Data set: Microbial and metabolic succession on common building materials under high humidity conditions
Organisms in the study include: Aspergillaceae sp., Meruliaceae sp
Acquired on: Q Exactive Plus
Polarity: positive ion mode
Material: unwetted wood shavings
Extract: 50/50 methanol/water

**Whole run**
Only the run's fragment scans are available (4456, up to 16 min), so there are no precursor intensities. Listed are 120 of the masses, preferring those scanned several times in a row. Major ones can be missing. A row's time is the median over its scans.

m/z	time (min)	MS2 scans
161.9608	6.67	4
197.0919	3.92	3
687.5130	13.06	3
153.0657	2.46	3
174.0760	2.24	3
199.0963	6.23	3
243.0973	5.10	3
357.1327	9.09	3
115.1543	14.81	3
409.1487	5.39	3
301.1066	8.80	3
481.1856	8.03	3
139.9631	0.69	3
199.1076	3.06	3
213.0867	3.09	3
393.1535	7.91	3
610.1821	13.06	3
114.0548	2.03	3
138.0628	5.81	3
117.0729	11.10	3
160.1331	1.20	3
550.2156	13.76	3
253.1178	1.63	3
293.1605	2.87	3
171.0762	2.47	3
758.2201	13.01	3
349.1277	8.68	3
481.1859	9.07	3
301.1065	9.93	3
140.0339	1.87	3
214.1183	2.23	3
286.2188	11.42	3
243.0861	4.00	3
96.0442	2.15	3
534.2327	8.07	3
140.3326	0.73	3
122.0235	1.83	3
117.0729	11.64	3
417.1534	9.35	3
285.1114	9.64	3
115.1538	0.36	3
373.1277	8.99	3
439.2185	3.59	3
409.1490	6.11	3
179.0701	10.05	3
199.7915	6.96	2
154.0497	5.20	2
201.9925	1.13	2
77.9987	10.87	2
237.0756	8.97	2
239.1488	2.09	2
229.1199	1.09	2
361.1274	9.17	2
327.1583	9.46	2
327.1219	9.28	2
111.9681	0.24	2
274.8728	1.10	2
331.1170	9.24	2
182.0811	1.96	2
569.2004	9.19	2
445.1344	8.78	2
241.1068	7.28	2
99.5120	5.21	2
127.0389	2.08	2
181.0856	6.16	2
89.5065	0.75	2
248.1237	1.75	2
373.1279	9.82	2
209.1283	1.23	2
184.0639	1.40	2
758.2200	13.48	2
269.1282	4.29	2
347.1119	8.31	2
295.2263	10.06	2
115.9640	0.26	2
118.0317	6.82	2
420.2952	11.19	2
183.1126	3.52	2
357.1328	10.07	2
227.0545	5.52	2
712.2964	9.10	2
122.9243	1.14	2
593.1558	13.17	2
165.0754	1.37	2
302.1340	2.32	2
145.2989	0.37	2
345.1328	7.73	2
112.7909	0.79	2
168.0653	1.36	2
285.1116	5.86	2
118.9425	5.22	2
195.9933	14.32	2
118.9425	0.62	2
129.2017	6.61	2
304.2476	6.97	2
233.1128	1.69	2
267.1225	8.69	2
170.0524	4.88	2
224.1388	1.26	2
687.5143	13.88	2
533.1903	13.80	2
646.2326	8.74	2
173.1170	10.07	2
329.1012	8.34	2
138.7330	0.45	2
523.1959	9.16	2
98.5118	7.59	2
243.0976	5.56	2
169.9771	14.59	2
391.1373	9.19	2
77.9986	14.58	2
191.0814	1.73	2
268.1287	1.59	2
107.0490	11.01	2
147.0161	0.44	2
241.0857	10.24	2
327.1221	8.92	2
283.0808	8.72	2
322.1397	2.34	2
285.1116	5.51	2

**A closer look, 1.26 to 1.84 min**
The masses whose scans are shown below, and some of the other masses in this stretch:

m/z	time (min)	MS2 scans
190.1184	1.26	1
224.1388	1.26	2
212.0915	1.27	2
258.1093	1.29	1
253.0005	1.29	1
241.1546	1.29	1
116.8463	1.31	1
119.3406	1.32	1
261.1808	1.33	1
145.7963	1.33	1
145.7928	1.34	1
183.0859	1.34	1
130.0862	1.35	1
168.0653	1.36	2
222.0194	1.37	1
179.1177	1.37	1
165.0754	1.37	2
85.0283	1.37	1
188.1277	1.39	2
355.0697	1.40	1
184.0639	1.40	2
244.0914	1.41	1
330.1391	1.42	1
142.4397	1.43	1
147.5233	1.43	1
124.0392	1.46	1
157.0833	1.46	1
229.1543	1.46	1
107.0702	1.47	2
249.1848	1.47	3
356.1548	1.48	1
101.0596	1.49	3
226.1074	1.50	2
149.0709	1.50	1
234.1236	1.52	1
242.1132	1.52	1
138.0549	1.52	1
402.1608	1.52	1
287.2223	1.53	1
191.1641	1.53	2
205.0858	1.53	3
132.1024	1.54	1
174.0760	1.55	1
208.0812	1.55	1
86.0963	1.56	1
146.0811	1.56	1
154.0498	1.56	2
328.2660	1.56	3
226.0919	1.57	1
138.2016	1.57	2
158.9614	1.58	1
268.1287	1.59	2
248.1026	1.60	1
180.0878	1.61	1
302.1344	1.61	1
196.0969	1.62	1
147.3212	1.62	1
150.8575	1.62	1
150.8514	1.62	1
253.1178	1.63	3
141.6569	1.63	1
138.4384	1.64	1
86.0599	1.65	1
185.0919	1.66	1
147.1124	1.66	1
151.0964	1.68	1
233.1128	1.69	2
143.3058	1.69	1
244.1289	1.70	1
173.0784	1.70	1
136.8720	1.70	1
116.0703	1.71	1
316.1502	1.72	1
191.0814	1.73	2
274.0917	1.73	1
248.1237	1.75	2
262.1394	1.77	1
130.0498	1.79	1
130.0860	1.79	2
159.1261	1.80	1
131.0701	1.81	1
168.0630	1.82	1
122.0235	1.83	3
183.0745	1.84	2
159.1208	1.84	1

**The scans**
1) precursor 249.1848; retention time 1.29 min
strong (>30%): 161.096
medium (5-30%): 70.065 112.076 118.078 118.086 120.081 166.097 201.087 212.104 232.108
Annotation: Fragments with one fitting formula: 70.065 C4H8N+. Possible markers: 70.065 (proline immonium).

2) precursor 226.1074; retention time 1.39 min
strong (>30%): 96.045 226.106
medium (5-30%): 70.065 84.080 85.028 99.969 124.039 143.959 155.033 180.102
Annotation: Likely formula C11H15NO4 ([M+H]+, ion C11H16NO4+). Estimated probability 0.83.
Annotated peaks: 70.065: C4H8N+; 84.080: C5H10N+; 85.028: C4H5O2+; 96.045: C5H6NO+; 124.039: C6H6NO2+; 155.033: C7H7O4+; 180.102: C10H14NO2+; 226.106: C11H16NO4+ precursor

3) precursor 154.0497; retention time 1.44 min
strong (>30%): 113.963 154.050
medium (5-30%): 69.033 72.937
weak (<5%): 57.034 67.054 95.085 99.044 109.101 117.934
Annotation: Tentative composition C7H8NO3+.

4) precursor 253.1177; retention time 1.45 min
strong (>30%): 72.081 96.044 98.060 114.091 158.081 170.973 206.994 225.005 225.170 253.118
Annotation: Tentative composition C12H17N2O4+. Estimated probability 0.69.
Annotated peaks: 72.081: C4H10N+; 96.044: C5H6NO+; 98.060: C5H8NO+; 114.091: C6H12NO+; 158.081: C7H12NO3+; 253.118: C12H17N2O4+ precursor

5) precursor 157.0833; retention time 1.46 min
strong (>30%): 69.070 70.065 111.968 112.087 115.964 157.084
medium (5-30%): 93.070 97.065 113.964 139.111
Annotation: Unassigned.

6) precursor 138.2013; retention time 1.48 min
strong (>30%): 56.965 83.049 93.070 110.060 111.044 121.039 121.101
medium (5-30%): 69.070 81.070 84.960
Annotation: No confident match or formula.

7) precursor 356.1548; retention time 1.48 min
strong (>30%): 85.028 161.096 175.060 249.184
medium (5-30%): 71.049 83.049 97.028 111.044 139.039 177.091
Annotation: Likely formula C13H22O10 ([M+NH4]+, ion C13H26NO10+). Estimated probability 0.99.
Annotated peaks: 71.049: C4H7O+; 83.049: C5H7O+; 85.028: C4H5O2+; 97.028: C5H5O2+; 111.044: C6H7O2+; 139.039: C7H7O3+; 161.096: C11H13O+; 175.060: C7H11O5+; 177.091: C11H13O2+

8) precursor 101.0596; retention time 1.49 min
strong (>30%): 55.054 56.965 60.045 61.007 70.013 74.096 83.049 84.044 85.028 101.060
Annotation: Likely formula C5H8O2 ([M+H]+, ion C5H9O2+).

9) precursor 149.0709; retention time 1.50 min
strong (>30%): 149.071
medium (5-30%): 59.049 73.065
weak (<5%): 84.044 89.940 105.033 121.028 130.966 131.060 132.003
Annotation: Likely formula C8H8N2O ([M+H]+, ion C8H9N2O+).

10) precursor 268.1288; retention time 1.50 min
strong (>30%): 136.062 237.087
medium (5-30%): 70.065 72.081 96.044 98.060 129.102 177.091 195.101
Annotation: Neutral losses: CH5N to 237.087. Fragments with one fitting formula: 72.081 C4H10N+, 70.065 C4H8N+.

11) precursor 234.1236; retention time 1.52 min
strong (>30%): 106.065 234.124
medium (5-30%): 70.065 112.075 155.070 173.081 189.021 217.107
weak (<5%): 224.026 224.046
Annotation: [M+H]+ of C12H15N3O2; best candidate, uncertain: Pardoprunox, CN1CCN(c2cccc3[nH]c(=O)oc23)CC1.

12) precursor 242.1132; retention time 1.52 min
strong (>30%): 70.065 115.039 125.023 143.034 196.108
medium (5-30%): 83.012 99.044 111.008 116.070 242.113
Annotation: Tentative composition C10H16N3O4+. Estimated probability 0.57.
Possible structures for C10H15N3O4 [M+H]+ (probability): 2-amino-5-(5-methyl-2,4-dioxopyrimidin-1-yl)pentanoic acid, Cc1cn(CCCC(N)C(=O)O)c(=O)[nH]c1=O (19%); none of these (81%)
Annotated peaks: 70.065: C4H8N+; 83.012: C4H3O2+; 99.044: C5H7O2+; 111.008: C5H3O3+; 115.039: C5H7O3+; 116.070: C5H10NO2+; 125.023: C6H5O3+; 143.034: C6H7O4+; 196.108: C9H14N3O2+; 242.113: C10H16N3O4+ precursor

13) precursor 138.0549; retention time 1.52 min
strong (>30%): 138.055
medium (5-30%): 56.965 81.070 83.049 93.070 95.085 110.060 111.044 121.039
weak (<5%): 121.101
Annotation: Ion formula C7H8NO2+; adduct and structure open.

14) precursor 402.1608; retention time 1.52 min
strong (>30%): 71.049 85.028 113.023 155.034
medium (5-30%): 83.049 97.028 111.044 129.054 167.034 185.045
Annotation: Likely formula C14H24O12 ([M+NH4]+, ion C14H28NO12+). Estimated probability 0.98.
Annotated peaks: 71.049: C4H7O+; 83.049: C5H7O+; 85.028: C4H5O2+; 97.028: C5H5O2+; 111.044: C6H7O2+; 113.023: C5H5O3+; 129.054: C6H9O3+; 155.034: C7H7O4+; 167.034: C8H7O4+; 185.045: C8H9O5+

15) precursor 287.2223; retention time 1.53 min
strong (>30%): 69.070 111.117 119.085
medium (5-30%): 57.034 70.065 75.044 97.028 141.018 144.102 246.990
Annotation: Fragments with one fitting formula: 111.117 C8H15+, 75.044 C3H7O2+, 70.065 C4H8N+, 69.070 C5H9+, 57.034 C3H5O+. Possible markers: 70.065 (proline immonium).

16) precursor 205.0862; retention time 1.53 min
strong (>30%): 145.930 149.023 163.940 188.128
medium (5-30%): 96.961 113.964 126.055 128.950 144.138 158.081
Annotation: Tentative composition C12H13O3+. Possibly formed in the source. Some main peaks are unassigned, so the spectrum may be mixed.

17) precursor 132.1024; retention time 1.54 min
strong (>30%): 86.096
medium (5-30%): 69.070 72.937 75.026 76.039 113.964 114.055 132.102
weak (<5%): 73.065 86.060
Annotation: Likely formula C6H13NO2 ([M+H]+, ion C6H14NO2+). Estimated probability 0.96.
Possible structures for C6H13NO2 [M+H]+ (probability): Leucine, CC(C)CC(N)C(=O)O (24%); Isoleucine, CCC(C)C(N)C(=O)O (11%); Norleucine, CCCCC(N)C(=O)O (3%); none of these (62%)
Annotated peaks: 69.070: C5H9+; 73.065: C4H9O+; 76.039: C2H6NO2+; 86.060: C4H8NO+; 86.096: C5H12N+; 132.102: C6H14NO2+ precursor

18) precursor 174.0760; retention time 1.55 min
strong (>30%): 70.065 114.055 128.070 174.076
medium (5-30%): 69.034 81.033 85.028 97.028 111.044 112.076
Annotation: Likely formula C7H11NO4 ([M+H]+, ion C7H12NO4+). Estimated probability 0.83.
Annotated peaks: 69.034: C4H5O+; 70.065: C4H8N+; 81.033: C5H5O+; 85.028: C4H5O2+; 97.028: C5H5O2+; 111.044: C6H7O2+; 112.076: C6H10NO+; 114.055: C5H8NO2+; 128.070: C6H10NO2+; 174.076: C7H12NO4+ precursor

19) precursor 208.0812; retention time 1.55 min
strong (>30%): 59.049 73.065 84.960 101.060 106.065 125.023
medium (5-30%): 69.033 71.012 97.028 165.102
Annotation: Tentative composition C7H14NO6+. Estimated probability 0.80.
Annotated peaks: 59.049: C3H7O+; 69.033: C4H5O+; 71.012: C3H3O2+; 73.065: C4H9O+; 97.028: C5H5O2+; 101.060: C5H9O2+; 125.023: C6H5O3+

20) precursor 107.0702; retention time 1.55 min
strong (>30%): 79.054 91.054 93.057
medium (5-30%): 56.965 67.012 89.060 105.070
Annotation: Ion formula C4H11O3+; adduct and structure open. Some main peaks are unassigned, so the spectrum may be mixed.

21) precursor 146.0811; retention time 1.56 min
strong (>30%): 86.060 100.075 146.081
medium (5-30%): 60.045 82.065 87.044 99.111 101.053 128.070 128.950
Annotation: Likely formula C6H11NO3 ([M+H]+, ion C6H12NO3+). Estimated probability 0.85. Class: Carboxylic acids and derivatives. A better scan would help confirm this.
Possible structures for C6H11NO3 [M+H]+ (probability): CN1CC(O)CC1C(=O)O (8%); O=C(O)C1CCC(O)CN1 (7%); none of these (85%)
Annotated peaks: 60.045: C2H6NO+; 82.065: C5H8N+; 86.060: C4H8NO+; 87.044: C4H7O2+; 100.075: C5H10NO+; 128.070: C6H10NO2+; 146.081: C6H12NO3+ precursor

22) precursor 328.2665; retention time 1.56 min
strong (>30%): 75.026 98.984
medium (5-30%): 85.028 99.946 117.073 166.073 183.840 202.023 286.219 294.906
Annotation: Neutral losses: C3H6 to 286.219. Fragments with one fitting formula: 85.028 C4H5O2+.

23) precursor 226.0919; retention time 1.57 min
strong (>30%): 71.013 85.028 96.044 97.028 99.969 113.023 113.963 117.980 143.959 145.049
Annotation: Ion formula C7H16NO7+; adduct and structure open. Estimated probability 0.98.
Annotated peaks: 71.013: C3H3O2+; 85.028: C4H5O2+; 97.028: C5H5O2+; 113.023: C5H5O3+; 145.049: C6H9O4+

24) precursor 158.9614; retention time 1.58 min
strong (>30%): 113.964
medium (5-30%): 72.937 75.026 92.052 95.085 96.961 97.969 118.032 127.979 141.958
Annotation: Reads as salt cluster ion. Estimated probability 0.80.

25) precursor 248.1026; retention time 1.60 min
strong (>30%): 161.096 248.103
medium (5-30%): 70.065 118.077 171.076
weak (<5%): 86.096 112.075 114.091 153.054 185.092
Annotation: Candidate ion formulas, none certain: C12H14N3O3+, score 0.63. The first would be C12H13N3O3 as [M+H]+. Under C12H14N3O3+: assigned ions: 171.076 C7H11N2O3+, 161.096 C11H13O+, 153.054 C8H9O3+, 112.075 C6H10NO+, 70.065 C4H8N+.

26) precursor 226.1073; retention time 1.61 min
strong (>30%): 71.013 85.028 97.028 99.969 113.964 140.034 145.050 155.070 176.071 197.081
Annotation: Tentative composition C11H16NO4+. Estimated probability 0.79.
Annotated peaks: 71.013: C3H3O2+; 85.028: C4H5O2+; 97.028: C5H5O2+; 140.034: C6H6NO3+; 145.050: C6H9O4+; 155.070: C8H11O3+; 176.071: C10H10NO2+; 197.081: C10H13O4+

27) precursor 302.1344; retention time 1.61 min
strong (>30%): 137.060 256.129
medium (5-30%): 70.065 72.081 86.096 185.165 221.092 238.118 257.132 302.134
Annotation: Tentative composition C12H20N3O6+. Estimated probability 0.54. Class: Carboxylic acids and derivatives.
Annotated peaks: 70.065: C4H8N+; 72.081: C4H10N+; 86.096: C5H12N+; 137.060: C8H9O2+; 221.092: C11H13N2O3+; 238.118: C11H16N3O3+; 256.129: C11H18N3O4+; 302.134: C12H20N3O6+ precursor

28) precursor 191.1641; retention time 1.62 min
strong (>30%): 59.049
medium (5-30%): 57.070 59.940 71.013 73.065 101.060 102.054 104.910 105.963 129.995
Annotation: Likely formula C10H22O3 ([M+H]+, ion C10H23O3+). Estimated probability 0.93. Class: Organooxygen compounds.
Possible structures for C10H22O3 [M+H]+ (probability): 1-(1-butoxypropan-2-yloxy)propan-2-ol, CCCCOCC(C)OCC(C)O (11%); 3-(3-butoxypropoxy)propan-1-ol, CCCCOCCCOCCCO (in silico) (9%); none of these (80%)
Annotated peaks: 57.070: C4H9+; 59.049: C3H7O+; 73.065: C4H9O+; 101.060: C5H9O2+

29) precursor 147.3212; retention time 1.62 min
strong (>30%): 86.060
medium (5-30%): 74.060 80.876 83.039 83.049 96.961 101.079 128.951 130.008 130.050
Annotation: Not annotated.

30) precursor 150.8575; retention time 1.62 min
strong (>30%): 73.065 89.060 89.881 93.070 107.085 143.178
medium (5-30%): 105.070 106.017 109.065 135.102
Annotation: No confident match or formula.

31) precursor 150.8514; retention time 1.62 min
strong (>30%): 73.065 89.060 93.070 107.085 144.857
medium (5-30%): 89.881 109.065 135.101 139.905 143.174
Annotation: No annotation.

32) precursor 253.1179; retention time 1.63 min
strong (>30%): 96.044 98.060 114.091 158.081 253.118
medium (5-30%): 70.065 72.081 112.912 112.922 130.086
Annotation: Likely formula C12H16N2O4 ([M+H]+, ion C12H17N2O4+). Estimated probability 0.91.
Annotated peaks: 70.065: C4H8N+; 72.081: C4H10N+; 96.044: C5H6NO+; 98.060: C5H8NO+; 114.091: C6H12NO+; 130.086: C6H12NO2+; 158.081: C7H12NO3+; 253.118: C12H17N2O4+ precursor

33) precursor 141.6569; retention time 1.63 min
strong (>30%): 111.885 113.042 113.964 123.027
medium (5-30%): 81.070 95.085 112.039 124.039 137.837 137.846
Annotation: Not annotated.

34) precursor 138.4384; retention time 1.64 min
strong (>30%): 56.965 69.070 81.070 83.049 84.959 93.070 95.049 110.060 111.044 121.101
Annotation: Unknown.

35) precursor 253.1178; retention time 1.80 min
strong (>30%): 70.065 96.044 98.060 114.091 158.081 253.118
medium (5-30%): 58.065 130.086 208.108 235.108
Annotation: Ion formula C12H17N2O4+; adduct and structure open. Estimated probability 0.97.
Annotated peaks: 58.065: C3H8N+; 70.065: C4H8N+; 96.044: C5H6NO+; 98.060: C5H8NO+; 114.091: C6H12NO+; 130.086: C6H12NO2+; 158.081: C7H12NO3+; 235.108: C12H15N2O3+; 253.118: C12H17N2O4+ precursor

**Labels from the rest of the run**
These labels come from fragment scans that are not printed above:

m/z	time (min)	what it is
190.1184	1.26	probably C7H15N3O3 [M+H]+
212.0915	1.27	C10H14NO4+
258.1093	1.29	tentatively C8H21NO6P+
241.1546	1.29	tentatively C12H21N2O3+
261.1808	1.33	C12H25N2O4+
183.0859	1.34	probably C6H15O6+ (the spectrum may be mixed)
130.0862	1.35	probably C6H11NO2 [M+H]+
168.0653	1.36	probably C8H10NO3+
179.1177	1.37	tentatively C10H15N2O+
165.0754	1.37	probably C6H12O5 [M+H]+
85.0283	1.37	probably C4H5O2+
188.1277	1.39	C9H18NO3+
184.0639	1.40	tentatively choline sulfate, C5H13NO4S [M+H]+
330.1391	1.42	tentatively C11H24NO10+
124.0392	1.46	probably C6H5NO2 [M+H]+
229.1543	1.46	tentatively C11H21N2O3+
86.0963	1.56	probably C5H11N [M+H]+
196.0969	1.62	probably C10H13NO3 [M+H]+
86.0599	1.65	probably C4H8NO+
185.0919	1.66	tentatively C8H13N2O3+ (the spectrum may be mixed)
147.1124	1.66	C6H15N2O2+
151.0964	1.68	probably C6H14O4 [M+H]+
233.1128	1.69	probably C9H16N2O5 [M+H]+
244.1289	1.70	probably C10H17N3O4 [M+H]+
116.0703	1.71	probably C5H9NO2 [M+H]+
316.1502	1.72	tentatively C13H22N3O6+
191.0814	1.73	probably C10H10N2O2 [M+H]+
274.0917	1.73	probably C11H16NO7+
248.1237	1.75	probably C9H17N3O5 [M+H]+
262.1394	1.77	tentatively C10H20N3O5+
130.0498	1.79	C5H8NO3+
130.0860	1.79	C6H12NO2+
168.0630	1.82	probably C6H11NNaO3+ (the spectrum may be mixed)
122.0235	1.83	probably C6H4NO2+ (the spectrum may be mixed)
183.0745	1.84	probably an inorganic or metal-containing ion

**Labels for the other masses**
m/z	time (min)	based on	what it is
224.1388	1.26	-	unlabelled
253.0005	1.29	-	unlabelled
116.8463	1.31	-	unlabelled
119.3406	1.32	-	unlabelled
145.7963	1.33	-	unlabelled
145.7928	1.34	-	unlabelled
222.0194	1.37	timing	probably [M+K]+ of the molecule that gives 184.0639 (tentatively choline sulfate)
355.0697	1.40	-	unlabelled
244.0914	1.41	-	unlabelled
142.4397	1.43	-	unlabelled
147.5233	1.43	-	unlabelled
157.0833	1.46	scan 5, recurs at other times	unlabelled (perhaps background, or a peak's tail)
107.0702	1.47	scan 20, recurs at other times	probably C4H11O3+ (the spectrum may be mixed) (perhaps background, or a peak's tail)
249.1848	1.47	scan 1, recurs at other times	unlabelled (perhaps background, or a peak's tail)
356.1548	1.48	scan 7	probably C13H22O10 [M+NH4]+
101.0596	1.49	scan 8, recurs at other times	probably C5H8O2 [M+H]+ (perhaps background, or a peak's tail)
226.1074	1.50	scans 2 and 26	probably C11H15NO4 [M+H]+
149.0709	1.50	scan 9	probably C8H8N2O [M+H]+
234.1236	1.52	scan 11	tentatively Pardoprunox, C12H15N3O2 [M+H]+
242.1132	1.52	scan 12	tentatively C10H16N3O4+
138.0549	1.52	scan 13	probably C7H8NO2+
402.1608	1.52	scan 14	probably C14H24O12 [M+NH4]+
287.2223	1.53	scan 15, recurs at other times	unlabelled (perhaps background, or a peak's tail)
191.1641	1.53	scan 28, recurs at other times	probably C10H22O3 [M+H]+ (perhaps background, or a peak's tail)
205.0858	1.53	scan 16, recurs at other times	tentatively C12H13O3+ (the spectrum may be mixed) (perhaps background, or a peak's tail)
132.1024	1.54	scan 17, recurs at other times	probably C6H13NO2 [M+H]+ (perhaps background, or a peak's tail)
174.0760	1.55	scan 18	probably C7H11NO4 [M+H]+
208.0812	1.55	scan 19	tentatively C7H14NO6+
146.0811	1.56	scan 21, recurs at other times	probably C6H11NO3 [M+H]+ (perhaps background, or a peak's tail)
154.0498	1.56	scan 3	tentatively C7H8NO3+
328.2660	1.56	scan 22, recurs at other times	unlabelled (perhaps background, or a peak's tail)
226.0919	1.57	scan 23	C7H16NO7+
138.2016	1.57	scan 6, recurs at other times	unlabelled (perhaps background, or a peak's tail)
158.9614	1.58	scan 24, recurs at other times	probably a salt cluster ion (perhaps background, or a peak's tail)
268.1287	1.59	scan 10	unlabelled
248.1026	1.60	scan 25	unlabelled
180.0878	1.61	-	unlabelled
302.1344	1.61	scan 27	tentatively C12H20N3O6+
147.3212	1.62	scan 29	unlabelled
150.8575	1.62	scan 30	unlabelled
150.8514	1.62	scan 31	unlabelled
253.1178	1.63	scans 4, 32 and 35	probably C12H16N2O4 [M+H]+
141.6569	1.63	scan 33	unlabelled
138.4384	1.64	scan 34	unlabelled
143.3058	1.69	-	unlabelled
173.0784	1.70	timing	probably [M+Na]+ of the molecule that gives 151.0964 (C6H14O4)
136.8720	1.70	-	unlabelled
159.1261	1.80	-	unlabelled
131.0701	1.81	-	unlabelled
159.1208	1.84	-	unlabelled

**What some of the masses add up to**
- At 1.40 min, 2 masses probably come from one molecule, tentatively choline sulfate (C5H13NO4S): 184.0639 [M+H]+ and 222.0194 [M+K]+.
- At 1.68 min, 2 masses probably come from one molecule, C6H14O4: 151.0964 [M+H]+ and 173.0784 [M+Na]+.